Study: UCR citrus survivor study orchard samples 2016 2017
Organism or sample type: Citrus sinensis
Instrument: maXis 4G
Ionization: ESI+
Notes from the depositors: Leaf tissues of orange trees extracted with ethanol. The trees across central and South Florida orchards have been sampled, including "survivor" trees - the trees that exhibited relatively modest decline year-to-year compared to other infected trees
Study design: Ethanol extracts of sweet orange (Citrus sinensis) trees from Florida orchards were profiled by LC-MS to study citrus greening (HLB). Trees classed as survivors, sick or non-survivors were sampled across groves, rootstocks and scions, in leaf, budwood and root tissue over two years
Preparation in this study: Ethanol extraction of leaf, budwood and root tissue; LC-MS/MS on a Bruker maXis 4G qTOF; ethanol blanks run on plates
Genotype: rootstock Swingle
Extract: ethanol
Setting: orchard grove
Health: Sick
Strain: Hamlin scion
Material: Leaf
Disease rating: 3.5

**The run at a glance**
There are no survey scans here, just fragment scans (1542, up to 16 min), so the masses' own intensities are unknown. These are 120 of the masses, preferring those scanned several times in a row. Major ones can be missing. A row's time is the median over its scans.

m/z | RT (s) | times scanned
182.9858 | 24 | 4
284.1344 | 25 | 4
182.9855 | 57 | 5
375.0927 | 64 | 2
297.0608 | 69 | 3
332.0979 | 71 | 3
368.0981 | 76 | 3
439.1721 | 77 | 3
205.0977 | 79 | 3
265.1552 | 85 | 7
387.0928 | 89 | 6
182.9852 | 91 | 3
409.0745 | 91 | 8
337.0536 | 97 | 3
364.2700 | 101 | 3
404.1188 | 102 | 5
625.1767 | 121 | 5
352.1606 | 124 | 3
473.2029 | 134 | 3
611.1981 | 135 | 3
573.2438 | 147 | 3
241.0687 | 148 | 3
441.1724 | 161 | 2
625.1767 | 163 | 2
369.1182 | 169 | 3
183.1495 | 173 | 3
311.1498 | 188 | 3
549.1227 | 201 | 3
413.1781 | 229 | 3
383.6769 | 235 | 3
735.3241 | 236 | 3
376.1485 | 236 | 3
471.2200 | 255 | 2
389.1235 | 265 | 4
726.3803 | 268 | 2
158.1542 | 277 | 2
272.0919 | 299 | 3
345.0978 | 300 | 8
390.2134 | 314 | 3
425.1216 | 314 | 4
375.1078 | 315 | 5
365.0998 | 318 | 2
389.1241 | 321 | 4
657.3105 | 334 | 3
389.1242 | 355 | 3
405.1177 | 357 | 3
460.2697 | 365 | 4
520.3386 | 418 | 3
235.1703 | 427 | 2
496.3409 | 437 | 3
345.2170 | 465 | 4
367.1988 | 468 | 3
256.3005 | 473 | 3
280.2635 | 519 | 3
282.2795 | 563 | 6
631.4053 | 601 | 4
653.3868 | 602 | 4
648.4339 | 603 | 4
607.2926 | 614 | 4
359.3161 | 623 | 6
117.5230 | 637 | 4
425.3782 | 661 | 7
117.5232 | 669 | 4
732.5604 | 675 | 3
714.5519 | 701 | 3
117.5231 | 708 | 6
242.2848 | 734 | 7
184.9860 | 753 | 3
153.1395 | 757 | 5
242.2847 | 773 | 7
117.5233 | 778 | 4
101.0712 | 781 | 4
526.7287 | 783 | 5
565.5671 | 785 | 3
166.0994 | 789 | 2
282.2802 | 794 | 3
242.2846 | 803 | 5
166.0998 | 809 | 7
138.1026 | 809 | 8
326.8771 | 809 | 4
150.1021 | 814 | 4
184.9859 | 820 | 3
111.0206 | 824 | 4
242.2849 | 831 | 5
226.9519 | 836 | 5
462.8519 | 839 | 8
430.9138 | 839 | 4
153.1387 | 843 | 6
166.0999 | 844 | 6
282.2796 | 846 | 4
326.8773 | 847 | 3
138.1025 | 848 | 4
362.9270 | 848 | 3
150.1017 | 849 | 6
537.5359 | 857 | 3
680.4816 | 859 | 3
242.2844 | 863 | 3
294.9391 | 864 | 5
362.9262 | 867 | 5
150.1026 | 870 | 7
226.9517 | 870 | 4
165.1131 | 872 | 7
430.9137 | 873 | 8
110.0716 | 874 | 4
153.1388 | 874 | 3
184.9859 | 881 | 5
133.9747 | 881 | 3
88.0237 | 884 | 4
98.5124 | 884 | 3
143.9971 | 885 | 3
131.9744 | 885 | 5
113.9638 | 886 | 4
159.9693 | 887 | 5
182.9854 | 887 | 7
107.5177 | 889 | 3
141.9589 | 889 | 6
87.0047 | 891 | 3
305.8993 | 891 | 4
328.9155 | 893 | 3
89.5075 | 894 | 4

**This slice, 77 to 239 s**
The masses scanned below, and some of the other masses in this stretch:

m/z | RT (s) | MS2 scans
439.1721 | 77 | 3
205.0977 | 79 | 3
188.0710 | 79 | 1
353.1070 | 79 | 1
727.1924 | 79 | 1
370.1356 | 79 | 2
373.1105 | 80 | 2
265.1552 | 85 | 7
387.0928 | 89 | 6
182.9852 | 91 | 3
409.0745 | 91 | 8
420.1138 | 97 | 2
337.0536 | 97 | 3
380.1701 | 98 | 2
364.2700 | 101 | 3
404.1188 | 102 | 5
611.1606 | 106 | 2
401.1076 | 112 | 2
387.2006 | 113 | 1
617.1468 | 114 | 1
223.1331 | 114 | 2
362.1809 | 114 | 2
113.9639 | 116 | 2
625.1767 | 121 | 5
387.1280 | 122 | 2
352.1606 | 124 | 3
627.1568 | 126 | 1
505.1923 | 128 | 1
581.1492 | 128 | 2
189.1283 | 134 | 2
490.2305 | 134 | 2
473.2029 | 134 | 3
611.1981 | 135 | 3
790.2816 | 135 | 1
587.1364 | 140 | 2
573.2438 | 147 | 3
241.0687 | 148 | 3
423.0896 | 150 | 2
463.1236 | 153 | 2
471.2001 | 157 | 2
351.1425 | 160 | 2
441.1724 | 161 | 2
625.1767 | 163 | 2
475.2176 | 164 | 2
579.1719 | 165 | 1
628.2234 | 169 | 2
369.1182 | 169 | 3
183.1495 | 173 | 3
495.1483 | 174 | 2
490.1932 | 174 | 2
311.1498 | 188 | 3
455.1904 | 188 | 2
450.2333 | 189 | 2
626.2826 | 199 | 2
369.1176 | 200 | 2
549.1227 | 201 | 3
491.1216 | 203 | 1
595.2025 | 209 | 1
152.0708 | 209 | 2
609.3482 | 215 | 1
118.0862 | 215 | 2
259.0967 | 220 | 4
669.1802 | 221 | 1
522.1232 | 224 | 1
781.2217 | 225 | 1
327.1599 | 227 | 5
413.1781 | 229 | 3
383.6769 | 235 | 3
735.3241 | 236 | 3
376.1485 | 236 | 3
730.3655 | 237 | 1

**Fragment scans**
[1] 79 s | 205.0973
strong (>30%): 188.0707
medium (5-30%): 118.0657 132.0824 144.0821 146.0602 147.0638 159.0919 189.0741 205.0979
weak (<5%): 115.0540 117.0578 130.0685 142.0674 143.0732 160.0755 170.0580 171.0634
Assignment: [M+H]+ of Tryptophan (C11H12N2O2); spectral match. NC(Cc1c[nH]c2ccccc12)C(=O)O Alternative with the same formula: O=C(O)CNCc1c[nH]c2ccccc12.
Annotated peaks: 118.0657: C8H8N+ | 146.0602: C9H8NO+ | 159.0919: C10H11N2+ | 188.0707: C11H10NO2+ | 205.0979: C11H13N2O2+ (precursor)

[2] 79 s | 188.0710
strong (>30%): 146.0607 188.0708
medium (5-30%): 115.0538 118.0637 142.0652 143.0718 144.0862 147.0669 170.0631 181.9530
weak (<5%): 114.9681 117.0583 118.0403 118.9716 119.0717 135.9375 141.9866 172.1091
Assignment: Elutes with scan 1, and together they fit one molecule, C11H12N2O2, as [M+H]+ there and [M+H-NH3]+ here. The ion is then C11H10NO2+.
Annotated peaks: 115.0538: C9H7+ | 118.0637: C8H8N+ | 142.0652: C10H8N+ | 146.0607: C9H8NO+ | 188.0708: C11H10NO2+ (precursor)

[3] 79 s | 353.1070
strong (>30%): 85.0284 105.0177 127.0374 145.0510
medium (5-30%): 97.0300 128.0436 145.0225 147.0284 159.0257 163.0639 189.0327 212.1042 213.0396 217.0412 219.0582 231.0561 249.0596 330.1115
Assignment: Ion formula C13H21O11+; adduct and structure open. This ion alone may not settle the call. (p = 0.95).
Annotated peaks: 85.0284: C4H5O2+ | 105.0177: C3H5O4+ | 127.0374: C6H7O3+ | 147.0284: C5H7O5+ | 249.0596: C9H13O8+

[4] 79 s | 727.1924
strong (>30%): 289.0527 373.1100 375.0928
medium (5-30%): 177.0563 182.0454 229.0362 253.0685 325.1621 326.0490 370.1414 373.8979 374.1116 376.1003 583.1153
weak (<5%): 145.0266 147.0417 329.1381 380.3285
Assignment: Likely formula C13H20O11 ([2M+Na]+, ion C26H40NaO22+). This ion alone may not settle the call. (p = 0.91).
Annotated peaks: 145.0266: C7H6NaO2+ | 147.0417: C7H8NaO2+ | 375.0928: C15H19O11+

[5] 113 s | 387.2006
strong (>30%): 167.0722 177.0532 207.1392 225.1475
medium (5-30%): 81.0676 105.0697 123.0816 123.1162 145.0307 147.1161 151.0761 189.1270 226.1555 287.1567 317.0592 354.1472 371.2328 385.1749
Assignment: Ion formula C19H31O8+; adduct and structure open. (p = 0.95).
Structure candidates for C19H30O8 [M+H]+, most likely first: Citroside A, CC(=O)C=C=C1C(C)(C)CC(O)CC1(C)OC1OC(CO)C(O)C(O)C1O, p=0.20 | CC(=O)C=CC12OC1(C)CC(OC1OC(CO)C(O)C(O)C1O)CC2(C)C, p=0.09 | Apocynoside I, CC(O)C=CC1C(COC2OC(CO)C(O)C(O)C2O)=CC(=O)CC1(C)C, p=0.04 | not listed, p=0.67
Annotated peaks: 105.0697: C8H9+ | 123.0816: C8H11O+ | 123.1162: C9H15+ | 147.1161: C11H15+ | 151.0761: C9H11O2+ | 177.0532: C10H9O3+ | 189.1270: C13H17O+ | 207.1392: C13H19O2+ | 225.1475: C13H21O3+

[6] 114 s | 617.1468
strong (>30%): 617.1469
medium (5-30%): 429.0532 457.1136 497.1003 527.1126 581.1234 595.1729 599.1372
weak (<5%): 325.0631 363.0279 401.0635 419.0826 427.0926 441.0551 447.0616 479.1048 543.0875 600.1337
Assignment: Ion formula C27H30NaO15+; adduct and structure open. (p = 0.92). Likely class: Flavonoids.
Structure candidates for C27H30O15 [M+Na]+, most likely first: Vicenin 2, O=c1cc(-c2ccc(O)cc2)oc2c(C3OC(CO)C(O)C(O)C3O)c(O)c(C3OC(CO)C(O)C(O)C3O)c(O)c12, p=0.25 | not listed, p=0.75
Annotated peaks: 479.1048: C18H23O15+ | 497.1003: C23H22NaO11+ | 527.1126: C24H24NaO12+ | 599.1372: C27H28NaO14+ | 617.1469: C27H30NaO15+ (precursor)

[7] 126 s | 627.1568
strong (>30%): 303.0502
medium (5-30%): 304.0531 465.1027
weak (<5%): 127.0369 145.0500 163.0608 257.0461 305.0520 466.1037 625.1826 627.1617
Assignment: Likely formula C27H30O17 ([M+H]+, ion C27H31O17+). (p = 0.95).
Structure candidates for C27H30O17 [M+H]+, most likely first: q-Gal-glu, O=c1c(OC2OC(CO)C(O)C(O)C2O)c(-c2ccc(O)c(O)c2)oc2cc(OC3OC(CO)C(O)C(O)C3O)cc(O)c12, p=0.24 | Quercetin 3-gentiobioside, O=c1c(OC2OC(COC3OC(CO)C(O)C(O)C3O)C(O)C(O)C2O)c(-c2ccc(O)c(O)c2)oc2cc(O)cc(O)c12, p=0.07 | Quercetin 3-O-sophoroside, O=c1c(OC2OC(CO)C(O)C(O)C2OC2OC(CO)C(O)C(O)C2O)c(-c2ccc(O)c(O)c2)oc2cc(O)cc(O)c12, p=0.07 | Quercetin-3,4'-O-di-beta-glucoside, O=c1c(OC2OC(CO)C(O)C(O)C2O)c(-c2ccc(OC3OC(CO)C(O)C(O)C3O)c(O)c2)oc2cc(O)cc(O)c12, p=0.04 | Quercetin 3-beta-laminaribioside, O=c1c(OC2OC(CO)C(O)C(OC3OC(CO)C(O)C(O)C3O)C2O)c(-c2ccc(O)c(O)c2)oc2cc(O)cc(O)c12, p=0.04 | not listed, p=0.54
Annotated peaks: 303.0502: C15H11O7+ | 465.1027: C21H21O12+ | 627.1617: C27H31O17+ (precursor)

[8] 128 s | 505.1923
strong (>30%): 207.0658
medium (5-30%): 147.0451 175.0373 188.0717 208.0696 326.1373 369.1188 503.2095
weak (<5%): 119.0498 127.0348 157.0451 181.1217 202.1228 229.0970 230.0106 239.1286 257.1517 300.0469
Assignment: Likely formula C22H32O13 ([M+H]+, ion C22H33O13+). (p = 0.92). Likely class: Fatty Acyls.
Structure candidates for C22H32O13 [M+H]+, most likely first: COc1cc(C=CC(=O)OCC2OC(OCC(O)C(C)(O)CO)C(O)C(O)C2O)cc(OC)c1O, p=0.24 | COc1cc(C=CC(=O)OCC2OC(OCC(C)(O)C(O)CO)C(O)C(O)C2O)cc(OC)c1O, p=0.10 | not listed, p=0.66
Annotated peaks: 119.0498: C8H7O+ | 147.0451: C9H7O2+ | 175.0373: C10H7O3+ | 181.1217: C11H17O2+ | 207.0658: C11H11O4+ | 257.1517: C17H21O2+ | 369.1188: C17H21O9+

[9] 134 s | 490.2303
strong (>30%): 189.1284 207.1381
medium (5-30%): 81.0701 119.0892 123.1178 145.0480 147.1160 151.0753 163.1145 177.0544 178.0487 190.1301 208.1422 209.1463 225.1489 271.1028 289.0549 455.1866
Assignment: Likely formula C22H32O11 ([M+NH4]+, ion C22H36NO11+). (p = 0.94).
Annotated peaks: 81.0701: C6H9+ | 123.1178: C9H15+ | 145.0480: C6H9O4+ | 147.1160: C11H15+ | 151.0753: C9H11O2+ | 177.0544: C10H9O3+ | 178.0487: C9H8NO3+ | 189.1284: C13H17O+ | 207.1381: C13H19O2+ | 225.1489: C13H21O3+ | 271.1028: C9H19O9+ | 289.0549: C11H13O9+ | 455.1866: C22H31O10+

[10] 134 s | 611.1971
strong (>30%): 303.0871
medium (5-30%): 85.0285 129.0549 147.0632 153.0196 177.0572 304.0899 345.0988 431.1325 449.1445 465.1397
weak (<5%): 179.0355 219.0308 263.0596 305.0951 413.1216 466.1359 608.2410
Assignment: Ion formula C28H35O15+; adduct and structure open. (p = 1.00).
Annotated peaks: 85.0285: C4H5O2+ | 129.0549: C6H9O3+ | 303.0871: C16H15O6+ | 345.0988: C18H17O7+ | 431.1325: C22H23O9+ | 449.1445: C22H25O10+ | 465.1397: C22H25O11+

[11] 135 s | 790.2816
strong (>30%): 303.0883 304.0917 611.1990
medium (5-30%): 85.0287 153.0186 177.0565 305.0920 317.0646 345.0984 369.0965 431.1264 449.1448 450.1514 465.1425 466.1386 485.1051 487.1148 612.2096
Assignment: Ion formula C34H48NO20+; adduct and structure open. (p = 1.00).
Annotated peaks: 85.0287: C4H5O2+ | 153.0186: C7H5O4+ | 317.0646: C16H13O7+ | 345.0984: C18H17O7+ | 369.0965: C20H17O7+ | 431.1264: C29H19O4+ | 449.1448: C22H25O10+ | 466.1386: C14H28NO16+ | 487.1148: C13H27O19+

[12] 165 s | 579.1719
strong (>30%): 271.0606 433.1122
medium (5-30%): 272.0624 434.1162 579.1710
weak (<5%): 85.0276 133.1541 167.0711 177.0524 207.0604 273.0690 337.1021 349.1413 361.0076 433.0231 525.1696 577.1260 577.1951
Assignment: Ion formula C27H31O14+; adduct and structure open. (p = 1.00).
Annotated peaks: 271.0606: C15H11O5+ | 433.1122: C21H21O10+ | 579.1710: C27H31O14+ (precursor)

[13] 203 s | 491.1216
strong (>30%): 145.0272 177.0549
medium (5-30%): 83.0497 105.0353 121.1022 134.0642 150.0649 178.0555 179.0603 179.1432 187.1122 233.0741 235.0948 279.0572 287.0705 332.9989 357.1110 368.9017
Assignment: Ion formula C23H23O12+; adduct and structure open. A better scan would help confirm this. (p = 0.91).
Annotated peaks: 83.0497: C5H7O+ | 121.1022: C9H13+ | 145.0272: C9H5O2+ | 177.0549: C10H9O3+ | 187.1122: C13H15O+ | 235.0948: C13H15O4+

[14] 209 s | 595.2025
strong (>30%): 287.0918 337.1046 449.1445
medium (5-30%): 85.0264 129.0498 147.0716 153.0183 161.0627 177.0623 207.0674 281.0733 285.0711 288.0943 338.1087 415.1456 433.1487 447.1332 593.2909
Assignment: Ion formula C28H35O14+; adduct and structure open. (p = 0.99). Likely class: Flavonoids.
Annotated peaks: 153.0183: C7H5O4+ | 287.0918: C16H15O5+ | 337.1046: C20H17O5+ | 415.1456: C15H27O13+ | 433.1487: C22H25O9+ | 449.1445: C22H25O10+

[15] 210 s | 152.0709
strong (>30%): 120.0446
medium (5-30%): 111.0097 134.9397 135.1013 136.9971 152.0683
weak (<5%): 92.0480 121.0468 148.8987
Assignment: Tentatively Methyl anthranilate, COC(=O)c1ccccc1N (C8H9NO2, [M+H]+). A better scan would help confirm this. (p = 0.70).
Structure candidates for C8H9NO2 [M+H]+, most likely first: Methyl anthranilate, COC(=O)c1ccccc1N, p=0.70 | not listed, p=0.30
Annotated peaks: 120.0446: C7H6NO+

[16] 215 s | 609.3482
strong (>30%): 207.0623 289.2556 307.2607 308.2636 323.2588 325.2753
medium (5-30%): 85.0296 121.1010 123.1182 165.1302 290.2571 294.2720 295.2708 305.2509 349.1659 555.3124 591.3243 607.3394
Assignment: Neutral losses: 3 H2O to 555.3124. Fragments with one fitting formula: 121.1010 C9H13+, 85.0296 C4H5O2+.

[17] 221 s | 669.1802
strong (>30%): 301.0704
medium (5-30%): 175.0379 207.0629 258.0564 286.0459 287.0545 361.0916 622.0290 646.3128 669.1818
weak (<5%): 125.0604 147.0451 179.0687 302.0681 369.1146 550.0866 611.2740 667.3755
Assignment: Likely formula C33H32O15 ([M+H]+, ion C33H33O15+). (p = 0.89).
Structure candidates for C33H32O15 [M+H]+, most likely first: COc1cc(-c2cc(=O)c3c(O)cc(OC4OC(COC(=O)C=Cc5cc(OC)c(O)c(OC)c5)C(O)C(O)C4O)cc3o2)ccc1O (in silico), p=0.15 | COc1cc(C=CC(=O)OCC2OC(Oc3cc4oc(-c5ccc(O)cc5)cc(=O)c4c(O)c3OC)C(O)C(O)C2O)cc(OC)c1O, p=0.05 | COc1cc(C=CC(=O)OCC2OC(Oc3cc(OC)c4c(=O)cc(-c5ccc(O)c(O)c5)oc4c3)C(O)C(O)C2O)cc(OC)c1O (in silico), p=0.04 | not listed, p=0.76
Annotated peaks: 125.0604: C7H9O2+ | 147.0451: C9H7O2+ | 175.0379: C10H7O3+ | 179.0687: C10H11O3+ | 287.0545: C15H11O6+ | 301.0704: C16H13O6+ | 361.0916: C18H17O8+ | 669.1818: C33H33O15+ (precursor)

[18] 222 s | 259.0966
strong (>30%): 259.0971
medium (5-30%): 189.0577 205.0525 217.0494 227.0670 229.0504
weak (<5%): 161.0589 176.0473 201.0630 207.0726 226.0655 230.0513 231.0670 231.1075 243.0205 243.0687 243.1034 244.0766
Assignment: Likely formula C15H14O4 ([M+H]+, ion C15H15O4+).

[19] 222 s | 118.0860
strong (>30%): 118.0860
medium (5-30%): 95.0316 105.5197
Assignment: Ion formula C5H12NO2+; adduct and structure open. A better scan would help confirm this.

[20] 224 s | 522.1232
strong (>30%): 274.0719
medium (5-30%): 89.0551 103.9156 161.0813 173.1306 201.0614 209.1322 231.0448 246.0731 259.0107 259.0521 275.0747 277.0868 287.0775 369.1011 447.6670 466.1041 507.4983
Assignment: Ranked ion formulas (unconfirmed): C18H29NNaO13S+ 0.12; C16H29NO16P+ 0.10.

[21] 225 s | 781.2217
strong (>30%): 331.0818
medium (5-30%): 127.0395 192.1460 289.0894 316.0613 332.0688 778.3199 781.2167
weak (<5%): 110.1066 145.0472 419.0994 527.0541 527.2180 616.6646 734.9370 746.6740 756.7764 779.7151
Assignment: Best ion formula, uncertain: C35H41O20+. A better scan would help confirm this. (p = 0.79).
Annotated peaks: 127.0395: C6H7O3+ | 289.0894: C12H17O8+ | 331.0818: C17H15O7+ | 527.0541: C17H19O19+ | 781.2167: C35H41O20+ (precursor)

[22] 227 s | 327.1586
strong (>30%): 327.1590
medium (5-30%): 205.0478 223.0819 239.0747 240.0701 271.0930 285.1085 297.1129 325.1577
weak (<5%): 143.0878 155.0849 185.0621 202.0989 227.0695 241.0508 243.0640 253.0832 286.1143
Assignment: Best ion formula, uncertain: C20H23O4+.

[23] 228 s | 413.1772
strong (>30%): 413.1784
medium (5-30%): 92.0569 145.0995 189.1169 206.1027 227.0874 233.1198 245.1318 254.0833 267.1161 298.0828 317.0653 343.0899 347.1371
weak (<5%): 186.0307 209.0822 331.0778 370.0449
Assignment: Best ion formula, uncertain: C20H29O9+. A better scan would help confirm this.

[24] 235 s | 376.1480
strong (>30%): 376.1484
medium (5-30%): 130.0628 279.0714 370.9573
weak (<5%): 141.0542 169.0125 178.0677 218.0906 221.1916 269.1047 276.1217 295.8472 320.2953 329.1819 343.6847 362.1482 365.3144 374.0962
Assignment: Best ion formula, uncertain: C18H22N3O6+. A better scan would help confirm this.

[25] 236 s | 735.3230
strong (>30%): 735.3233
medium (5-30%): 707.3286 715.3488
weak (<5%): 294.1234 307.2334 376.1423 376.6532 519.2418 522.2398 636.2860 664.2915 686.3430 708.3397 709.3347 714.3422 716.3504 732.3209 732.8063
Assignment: [M+Na]+ of C37H44N8O7; a weak lead is Citrusin II, CC1NC(=O)C2CCCN2C(=O)CNC(=O)CNC(=O)C(Cc2c[nH]c3ccccc23)NC(=O)C(Cc2ccccc2)NC(=O)C2CCCN2C1=O or something close to it. A better scan would help confirm this. (p = 0.51).
Annotated peaks: 664.2915: C36H38N7O6+ | 707.3286: C36H44N8NaO6+ | 735.3233: C37H44N8NaO7+ (precursor)

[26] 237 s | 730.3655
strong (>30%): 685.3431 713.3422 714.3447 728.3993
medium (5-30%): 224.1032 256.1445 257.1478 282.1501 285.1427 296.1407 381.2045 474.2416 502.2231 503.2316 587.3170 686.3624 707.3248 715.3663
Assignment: Elutes with scan 25, and the two masses fit one molecule, C37H44N8O7, as [M+Na]+ there and [M+NH4]+ here. The ion is then C37H48N9O7+.
Annotated peaks: 224.1032: C10H14N3O3+ | 256.1445: C15H18N3O+ | 685.3431: C36H45N8O6+ | 713.3422: C37H45N8O7+

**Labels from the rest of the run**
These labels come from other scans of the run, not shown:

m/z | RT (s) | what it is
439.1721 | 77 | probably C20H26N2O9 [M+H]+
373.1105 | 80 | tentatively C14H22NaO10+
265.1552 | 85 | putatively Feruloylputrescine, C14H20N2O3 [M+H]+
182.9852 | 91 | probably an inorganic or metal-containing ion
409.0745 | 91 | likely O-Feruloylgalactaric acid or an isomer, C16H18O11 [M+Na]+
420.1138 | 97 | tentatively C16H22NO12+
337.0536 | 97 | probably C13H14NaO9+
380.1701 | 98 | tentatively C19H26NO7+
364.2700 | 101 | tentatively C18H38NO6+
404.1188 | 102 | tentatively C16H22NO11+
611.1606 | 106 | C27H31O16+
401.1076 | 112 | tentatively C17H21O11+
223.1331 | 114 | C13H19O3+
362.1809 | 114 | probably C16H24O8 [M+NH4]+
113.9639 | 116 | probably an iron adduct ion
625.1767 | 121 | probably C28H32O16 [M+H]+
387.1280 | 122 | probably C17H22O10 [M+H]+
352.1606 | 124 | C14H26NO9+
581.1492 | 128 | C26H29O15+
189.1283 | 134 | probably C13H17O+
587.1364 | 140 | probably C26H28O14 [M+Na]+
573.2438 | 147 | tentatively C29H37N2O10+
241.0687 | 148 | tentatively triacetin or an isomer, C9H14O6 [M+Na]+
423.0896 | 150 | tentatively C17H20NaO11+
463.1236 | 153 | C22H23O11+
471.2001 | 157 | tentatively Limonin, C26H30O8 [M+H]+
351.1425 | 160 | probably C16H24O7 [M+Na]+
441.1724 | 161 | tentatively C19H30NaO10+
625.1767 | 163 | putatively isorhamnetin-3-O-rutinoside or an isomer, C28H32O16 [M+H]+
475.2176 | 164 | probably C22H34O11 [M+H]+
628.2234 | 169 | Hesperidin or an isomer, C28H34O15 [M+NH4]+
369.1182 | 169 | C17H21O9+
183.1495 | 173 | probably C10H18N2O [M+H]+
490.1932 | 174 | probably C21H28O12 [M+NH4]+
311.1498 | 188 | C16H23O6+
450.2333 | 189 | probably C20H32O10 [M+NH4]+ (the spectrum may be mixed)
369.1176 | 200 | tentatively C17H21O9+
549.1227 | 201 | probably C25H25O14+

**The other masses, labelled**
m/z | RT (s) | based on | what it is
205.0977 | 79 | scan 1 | putatively Tryptophan or an isomer, C11H12N2O2 [M+H]+
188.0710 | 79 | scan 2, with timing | probably [M+H-NH3]+ of the molecule that gives 205.0977 (putatively Tryptophan or an isomer)
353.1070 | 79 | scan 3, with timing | probably [M+H]+ of the molecule that gives 727.1924 (C13H20O11)
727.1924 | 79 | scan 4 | probably C13H20O11 [2M+Na]+
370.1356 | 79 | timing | probably [M+NH4]+ of the molecule that gives 727.1924 (C13H20O11)
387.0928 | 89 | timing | probably [M+H]+ of the molecule that gives 409.0745 (likely O-Feruloylgalactaric acid or an isomer)
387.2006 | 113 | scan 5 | C19H31O8+
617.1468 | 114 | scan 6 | C27H30NaO15+
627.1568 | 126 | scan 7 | probably C27H30O17 [M+H]+
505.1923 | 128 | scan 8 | probably C22H32O13 [M+H]+
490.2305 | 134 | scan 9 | probably C22H32O11 [M+NH4]+
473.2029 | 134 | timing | probably [M+H]+ of the molecule that gives 490.2305 (C22H32O11)
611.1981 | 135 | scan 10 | C28H35O15+
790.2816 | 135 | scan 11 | C34H48NO20+
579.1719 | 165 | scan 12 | C27H31O14+
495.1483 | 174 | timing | probably [M+Na]+ of the molecule that gives 490.1932 (C21H28O12)
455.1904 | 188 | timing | probably [M+Na]+ of the molecule that gives 450.2333 (C20H32O10)
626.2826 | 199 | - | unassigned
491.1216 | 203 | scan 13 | probably C23H23O12+
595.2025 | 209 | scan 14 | C28H35O14+
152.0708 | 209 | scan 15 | tentatively Methyl anthranilate, C8H9NO2 [M+H]+
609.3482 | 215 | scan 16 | unassigned
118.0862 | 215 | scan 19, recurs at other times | probably C5H12NO2+ (perhaps background, or a peak's tail)
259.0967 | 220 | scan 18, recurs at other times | probably C15H14O4 [M+H]+ (perhaps background, or a peak's tail)
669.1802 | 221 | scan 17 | probably C33H32O15 [M+H]+
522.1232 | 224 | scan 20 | unassigned
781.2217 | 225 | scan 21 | tentatively C35H41O20+
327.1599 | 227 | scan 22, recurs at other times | tentatively C20H23O4+ (perhaps background, or a peak's tail)
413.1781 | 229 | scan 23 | tentatively C20H29O9+
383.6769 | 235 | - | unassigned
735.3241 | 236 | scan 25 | tentatively Citrusin II or an isomer, C37H44N8O7 [M+Na]+
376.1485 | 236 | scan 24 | tentatively C18H22N3O6+
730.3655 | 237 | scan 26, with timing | probably [M+NH4]+ of the molecule that gives 735.3241 (tentatively Citrusin II or an isomer)

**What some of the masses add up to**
- At 79 s, 2 masses probably come from one molecule, putatively Tryptophan or an isomer (C11H12N2O2): 205.0977 [M+H]+ and 188.0710 [M+H-NH3]+.
- At 79 s, 3 masses probably come from one molecule, C13H20O11: 727.1924 [2M+Na]+, 353.1070 [M+H]+ and 370.1356 [M+NH4]+.
- At 91 s, 2 masses probably come from one molecule, likely O-Feruloylgalactaric acid or an isomer (C16H18O11): 409.0745 [M+Na]+ and 387.0928 [M+H]+.
- At 134 s, 2 masses probably come from one molecule, C22H32O11: 490.2305 [M+NH4]+ and 473.2029 [M+H]+.
- At 174 s, 2 masses probably come from one molecule, C21H28O12: 490.1932 [M+NH4]+ and 495.1483 [M+Na]+.
- At 189 s, 2 masses probably come from one molecule, C20H32O10: 450.2333 [M+NH4]+ and 455.1904 [M+Na]+.
- At 236 s, 2 masses probably come from one molecule, tentatively Citrusin II or an isomer (C37H44N8O7): 735.3241 [M+Na]+ and 730.3655 [M+NH4]+.